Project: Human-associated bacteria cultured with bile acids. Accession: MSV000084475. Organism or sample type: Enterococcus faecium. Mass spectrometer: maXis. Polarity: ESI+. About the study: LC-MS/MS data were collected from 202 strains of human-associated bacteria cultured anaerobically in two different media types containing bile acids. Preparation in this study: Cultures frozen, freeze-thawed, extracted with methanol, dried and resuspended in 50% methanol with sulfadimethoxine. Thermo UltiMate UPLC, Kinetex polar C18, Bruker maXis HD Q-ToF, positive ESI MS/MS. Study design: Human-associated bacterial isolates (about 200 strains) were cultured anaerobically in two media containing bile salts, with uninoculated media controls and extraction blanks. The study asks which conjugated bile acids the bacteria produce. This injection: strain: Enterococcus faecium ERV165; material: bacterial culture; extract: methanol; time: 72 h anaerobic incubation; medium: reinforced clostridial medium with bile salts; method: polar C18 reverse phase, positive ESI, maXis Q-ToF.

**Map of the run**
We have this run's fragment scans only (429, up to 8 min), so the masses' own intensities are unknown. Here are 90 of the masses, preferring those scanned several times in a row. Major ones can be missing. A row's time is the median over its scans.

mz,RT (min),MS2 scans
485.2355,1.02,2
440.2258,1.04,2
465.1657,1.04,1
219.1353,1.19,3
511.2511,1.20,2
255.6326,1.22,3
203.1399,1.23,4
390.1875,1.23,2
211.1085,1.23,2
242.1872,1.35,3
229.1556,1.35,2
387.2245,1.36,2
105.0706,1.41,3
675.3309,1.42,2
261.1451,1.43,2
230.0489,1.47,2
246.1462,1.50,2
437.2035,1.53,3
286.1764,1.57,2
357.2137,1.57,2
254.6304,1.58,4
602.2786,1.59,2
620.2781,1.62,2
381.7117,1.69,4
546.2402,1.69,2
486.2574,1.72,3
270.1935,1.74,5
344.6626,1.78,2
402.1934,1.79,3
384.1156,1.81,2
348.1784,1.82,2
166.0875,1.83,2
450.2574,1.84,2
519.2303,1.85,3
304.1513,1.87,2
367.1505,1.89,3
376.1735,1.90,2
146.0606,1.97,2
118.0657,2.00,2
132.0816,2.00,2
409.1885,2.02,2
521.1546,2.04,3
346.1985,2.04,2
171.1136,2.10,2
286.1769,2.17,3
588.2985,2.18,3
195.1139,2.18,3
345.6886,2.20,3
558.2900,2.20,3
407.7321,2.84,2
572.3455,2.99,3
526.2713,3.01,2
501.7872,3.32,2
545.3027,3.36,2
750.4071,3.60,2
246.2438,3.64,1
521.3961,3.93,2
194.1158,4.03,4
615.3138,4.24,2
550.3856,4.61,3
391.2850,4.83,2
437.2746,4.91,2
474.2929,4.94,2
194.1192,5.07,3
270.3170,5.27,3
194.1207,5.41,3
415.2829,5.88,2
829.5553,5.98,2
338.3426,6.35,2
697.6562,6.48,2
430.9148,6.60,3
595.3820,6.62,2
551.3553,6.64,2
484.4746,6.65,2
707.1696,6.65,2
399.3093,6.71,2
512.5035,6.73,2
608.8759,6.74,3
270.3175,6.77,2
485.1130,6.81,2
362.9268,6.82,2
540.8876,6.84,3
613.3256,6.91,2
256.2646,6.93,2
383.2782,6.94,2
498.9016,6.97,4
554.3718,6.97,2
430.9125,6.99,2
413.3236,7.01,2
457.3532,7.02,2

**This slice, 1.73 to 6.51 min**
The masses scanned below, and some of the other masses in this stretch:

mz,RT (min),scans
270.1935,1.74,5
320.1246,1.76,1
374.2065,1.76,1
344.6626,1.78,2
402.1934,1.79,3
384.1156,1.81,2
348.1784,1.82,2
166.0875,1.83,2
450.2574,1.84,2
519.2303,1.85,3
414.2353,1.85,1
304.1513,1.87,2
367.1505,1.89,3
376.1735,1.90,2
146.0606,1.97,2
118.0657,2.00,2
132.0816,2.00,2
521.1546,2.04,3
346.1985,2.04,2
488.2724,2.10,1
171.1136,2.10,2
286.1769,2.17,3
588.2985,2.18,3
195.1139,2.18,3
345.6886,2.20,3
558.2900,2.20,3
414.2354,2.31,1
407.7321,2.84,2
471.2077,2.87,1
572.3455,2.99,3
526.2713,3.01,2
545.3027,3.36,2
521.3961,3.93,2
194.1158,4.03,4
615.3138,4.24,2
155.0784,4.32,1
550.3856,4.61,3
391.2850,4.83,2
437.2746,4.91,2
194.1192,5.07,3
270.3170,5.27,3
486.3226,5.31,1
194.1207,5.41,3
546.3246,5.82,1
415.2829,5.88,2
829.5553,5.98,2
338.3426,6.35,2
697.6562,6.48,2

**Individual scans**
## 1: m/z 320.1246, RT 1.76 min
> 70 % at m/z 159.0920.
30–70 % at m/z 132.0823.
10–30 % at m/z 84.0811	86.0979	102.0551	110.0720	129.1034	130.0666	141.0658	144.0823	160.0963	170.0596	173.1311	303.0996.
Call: C15H18N3O5+; most likely C15H17N3O5 as [M+H]+. No structure assigned.
Possible structures for C15H17N3O5 [M+H]+ (probability): 39% Tryptophyl-Aspartate, NC(Cc1c[nH]c2ccccc12)C(=O)NC(CC(=O)O)C(=O)O; 6% aspartyltryptophan, NC(CC(=O)O)C(=O)NC(Cc1c[nH]c2ccccc12)C(=O)O; 6% CC(NC(=O)C(N)Cc1c[nH]c2ccccc12)(C(=O)O)C(=O)O (in silico); 49% other

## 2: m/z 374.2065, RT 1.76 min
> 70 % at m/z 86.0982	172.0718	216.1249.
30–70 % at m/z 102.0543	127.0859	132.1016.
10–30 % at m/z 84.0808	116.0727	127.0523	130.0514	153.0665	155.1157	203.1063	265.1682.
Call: Small ions: 102.0543 C4H8NO2+, 84.0808 C5H10N+. Often a marker: 84.0808 (lysine or pipecolate immonium); isomers are possible. No confident formula. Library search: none.

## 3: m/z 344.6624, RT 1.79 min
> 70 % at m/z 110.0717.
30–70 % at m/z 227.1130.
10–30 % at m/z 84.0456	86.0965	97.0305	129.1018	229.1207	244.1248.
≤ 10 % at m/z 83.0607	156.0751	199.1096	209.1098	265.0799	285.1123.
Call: Small ions: 86.0965 C5H12N+, 83.0607 C4H7N2+. Often a marker: 86.0965 (leucine or isoleucine immonium); isomers are possible. No confident formula. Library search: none.

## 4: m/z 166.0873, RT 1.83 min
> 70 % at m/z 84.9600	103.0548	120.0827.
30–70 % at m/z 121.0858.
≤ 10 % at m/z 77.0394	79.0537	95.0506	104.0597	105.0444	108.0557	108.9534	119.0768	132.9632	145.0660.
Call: Mass differences fit CH2O2 to 120.0827. Tentative composition C9H12NO2+. This scan alone may not settle the call.

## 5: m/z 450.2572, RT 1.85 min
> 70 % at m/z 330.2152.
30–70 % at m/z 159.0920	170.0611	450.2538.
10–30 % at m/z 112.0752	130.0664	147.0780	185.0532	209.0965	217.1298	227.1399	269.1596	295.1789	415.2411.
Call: No confident formula. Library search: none.

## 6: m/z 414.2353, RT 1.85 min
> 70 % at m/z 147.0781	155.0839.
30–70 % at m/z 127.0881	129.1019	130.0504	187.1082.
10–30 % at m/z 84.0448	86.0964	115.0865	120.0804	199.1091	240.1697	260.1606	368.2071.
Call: Tentative composition C18H32N5O6+. This scan alone may not settle the call.
Possible structures for C18H31N5O6 [M+H]+ (probability): 16% CC(C)CC(NC(=O)CNC(=O)C1CCCN1)C(=O)NC(CCC(N)=O)C(=O)O; 84% other

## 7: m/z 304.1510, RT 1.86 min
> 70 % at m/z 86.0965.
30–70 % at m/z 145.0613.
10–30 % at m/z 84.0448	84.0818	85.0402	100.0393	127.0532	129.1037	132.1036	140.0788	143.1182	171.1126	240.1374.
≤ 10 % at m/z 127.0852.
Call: Tentative composition C12H22N3O6+.
Possible structures for C12H21N3O6 [M+H]+ (probability): 14% Asp-Gly-Leu, CC(C)CC(NC(=O)CNC(=O)C(N)CC(=O)O)C(=O)O; 12% Gly-Asp-Ile, CCC(C)C(NC(=O)C(CC(=O)O)NC(=O)CN)C(=O)O; 11% Asp-Gly-Ile, CCC(C)C(NC(=O)CNC(=O)C(N)CC(=O)O)C(=O)O; 10% Gly-Asp-Leu, CC(C)CC(NC(=O)C(CC(=O)O)NC(=O)CN)C(=O)O; 5% Leu-Gly-Asp, CC(C)CC(N)C(=O)NCC(=O)NC(CC(=O)O)C(=O)O; 48% other

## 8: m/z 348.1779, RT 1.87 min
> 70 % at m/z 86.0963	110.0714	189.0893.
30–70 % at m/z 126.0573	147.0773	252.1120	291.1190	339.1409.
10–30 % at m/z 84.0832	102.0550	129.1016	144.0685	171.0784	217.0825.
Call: Tentative composition C14H26N3O7+. This scan alone may not settle the call.

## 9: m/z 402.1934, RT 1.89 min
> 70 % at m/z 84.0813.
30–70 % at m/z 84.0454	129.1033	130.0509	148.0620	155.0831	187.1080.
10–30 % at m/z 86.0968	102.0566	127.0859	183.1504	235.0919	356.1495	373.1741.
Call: Small ions: 86.0968 C5H12N+, 84.0813 C5H10N+. Often a marker: 86.0968 (leucine or isoleucine immonium), 84.0813 (lysine or pipecolate immonium); isomers are possible. No confident formula. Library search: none.

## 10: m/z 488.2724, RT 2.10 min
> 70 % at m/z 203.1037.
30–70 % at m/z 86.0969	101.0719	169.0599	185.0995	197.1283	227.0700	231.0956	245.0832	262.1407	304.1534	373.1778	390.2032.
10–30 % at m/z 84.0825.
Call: Small ions: 169.0599 C7H9N2O3+, 86.0969 C5H12N+. Often a marker: 86.0969 (leucine or isoleucine immonium); isomers are possible. No confident formula. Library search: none.

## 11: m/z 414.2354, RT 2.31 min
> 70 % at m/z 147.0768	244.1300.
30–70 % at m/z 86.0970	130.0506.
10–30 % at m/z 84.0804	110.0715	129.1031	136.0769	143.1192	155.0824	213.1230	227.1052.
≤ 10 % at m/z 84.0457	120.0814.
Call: C18H32N5O6+; most likely C18H31N5O6 as [M+H]+. No structure assigned. Class: Polypeptides.

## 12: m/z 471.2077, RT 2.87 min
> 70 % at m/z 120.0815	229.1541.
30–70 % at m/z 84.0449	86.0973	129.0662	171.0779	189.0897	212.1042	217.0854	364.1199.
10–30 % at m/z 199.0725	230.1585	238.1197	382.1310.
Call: C22H25F2N8O2+ fits the precursor's mass; [M+H]+ of C22H24F2N8O2. Structure not assigned.

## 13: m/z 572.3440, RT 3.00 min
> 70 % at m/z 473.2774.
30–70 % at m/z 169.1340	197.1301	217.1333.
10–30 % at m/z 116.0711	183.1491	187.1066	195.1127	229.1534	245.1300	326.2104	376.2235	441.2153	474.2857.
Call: Tentative composition C30H46N5O6+.

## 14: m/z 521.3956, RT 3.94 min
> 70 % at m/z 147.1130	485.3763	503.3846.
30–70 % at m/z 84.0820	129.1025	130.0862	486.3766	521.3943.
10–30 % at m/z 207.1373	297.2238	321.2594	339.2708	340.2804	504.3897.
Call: Lys-DCA, CC(CCC(=O)NC(CCCCN)C(=O)O)C1CCC2C3CCC4CC(O)CCC4(C)C3CC(O)C12C or a close isomer (C30H52N2O5, [M+H]+). Class: Steroids and steroid derivatives.
Possible structures for C30H52N2O5 [M+H]+ (probability): 14% Lys-DCA, CC(CCC(=O)NC(CCCCN)C(=O)O)C1CCC2C3CCC4CC(O)CCC4(C)C3CC(O)C12C; 3% CC(CCC(=O)NCCCCC(N)C(=O)O)C1CCC2C3CCC4CC(O)CCC4(C)C3CC(O)C12C; 83% other

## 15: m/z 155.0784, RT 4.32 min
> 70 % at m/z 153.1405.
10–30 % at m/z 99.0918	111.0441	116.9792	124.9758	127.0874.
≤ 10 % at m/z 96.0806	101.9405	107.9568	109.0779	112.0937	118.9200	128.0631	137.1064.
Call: Small ions: 99.0918 C5H11N2+. No confident formula. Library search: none.

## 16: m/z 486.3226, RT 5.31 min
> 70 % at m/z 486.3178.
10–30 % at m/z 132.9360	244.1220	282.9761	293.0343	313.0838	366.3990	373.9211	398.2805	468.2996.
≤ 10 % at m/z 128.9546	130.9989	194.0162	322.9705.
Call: Tentative composition C27H45NNaO5+. This ion alone may not settle the call.

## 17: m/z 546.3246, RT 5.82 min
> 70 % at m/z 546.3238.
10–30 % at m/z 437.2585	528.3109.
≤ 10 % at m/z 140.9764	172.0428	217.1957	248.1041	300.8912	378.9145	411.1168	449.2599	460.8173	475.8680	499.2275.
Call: Tentative composition C29H49NNaO5S+. This ion alone may not settle the call.

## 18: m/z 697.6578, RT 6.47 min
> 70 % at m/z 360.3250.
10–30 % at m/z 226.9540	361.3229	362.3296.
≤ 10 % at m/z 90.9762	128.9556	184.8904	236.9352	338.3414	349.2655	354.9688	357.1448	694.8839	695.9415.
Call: The ion is C44H86N2NaO2+.

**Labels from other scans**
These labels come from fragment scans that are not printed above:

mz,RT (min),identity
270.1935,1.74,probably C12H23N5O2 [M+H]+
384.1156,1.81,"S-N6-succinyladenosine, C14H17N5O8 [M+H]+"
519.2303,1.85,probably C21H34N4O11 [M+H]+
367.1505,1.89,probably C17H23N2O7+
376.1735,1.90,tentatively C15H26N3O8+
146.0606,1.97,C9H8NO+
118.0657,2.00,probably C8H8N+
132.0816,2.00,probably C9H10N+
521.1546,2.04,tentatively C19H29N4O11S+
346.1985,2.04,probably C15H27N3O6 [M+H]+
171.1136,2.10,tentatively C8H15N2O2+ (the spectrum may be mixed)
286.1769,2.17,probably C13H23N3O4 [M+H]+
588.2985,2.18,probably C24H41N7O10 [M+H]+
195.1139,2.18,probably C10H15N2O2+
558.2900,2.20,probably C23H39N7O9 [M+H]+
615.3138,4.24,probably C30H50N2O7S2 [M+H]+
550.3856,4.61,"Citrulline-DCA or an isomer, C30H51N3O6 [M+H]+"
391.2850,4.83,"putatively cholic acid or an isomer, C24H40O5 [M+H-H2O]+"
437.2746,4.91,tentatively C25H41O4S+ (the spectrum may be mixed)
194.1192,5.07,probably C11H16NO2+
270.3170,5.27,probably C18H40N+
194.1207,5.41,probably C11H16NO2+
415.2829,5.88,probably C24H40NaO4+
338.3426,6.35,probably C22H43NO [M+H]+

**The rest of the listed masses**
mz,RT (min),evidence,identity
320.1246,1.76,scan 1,probably C15H17N3O5 [M+H]+
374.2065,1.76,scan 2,unknown
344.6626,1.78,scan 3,unknown
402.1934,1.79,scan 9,unknown
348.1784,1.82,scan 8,tentatively C14H26N3O7+
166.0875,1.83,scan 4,tentatively C9H12NO2+
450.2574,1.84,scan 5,unknown
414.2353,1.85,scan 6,tentatively C18H32N5O6+
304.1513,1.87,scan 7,tentatively C12H22N3O6+
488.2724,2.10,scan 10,unknown
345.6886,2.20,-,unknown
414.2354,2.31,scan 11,probably C18H31N5O6 [M+H]+
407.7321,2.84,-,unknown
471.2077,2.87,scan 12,probably C22H24F2N8O2 [M+H]+
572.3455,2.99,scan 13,tentatively C30H46N5O6+
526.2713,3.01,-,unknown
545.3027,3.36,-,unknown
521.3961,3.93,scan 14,"Lys-DCA or an isomer, C30H52N2O5 [M+H]+"
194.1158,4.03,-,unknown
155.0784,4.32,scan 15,unknown
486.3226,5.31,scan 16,tentatively C27H45NNaO5+
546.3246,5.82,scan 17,tentatively C29H49NNaO5S+
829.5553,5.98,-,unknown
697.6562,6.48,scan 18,C44H86N2NaO2+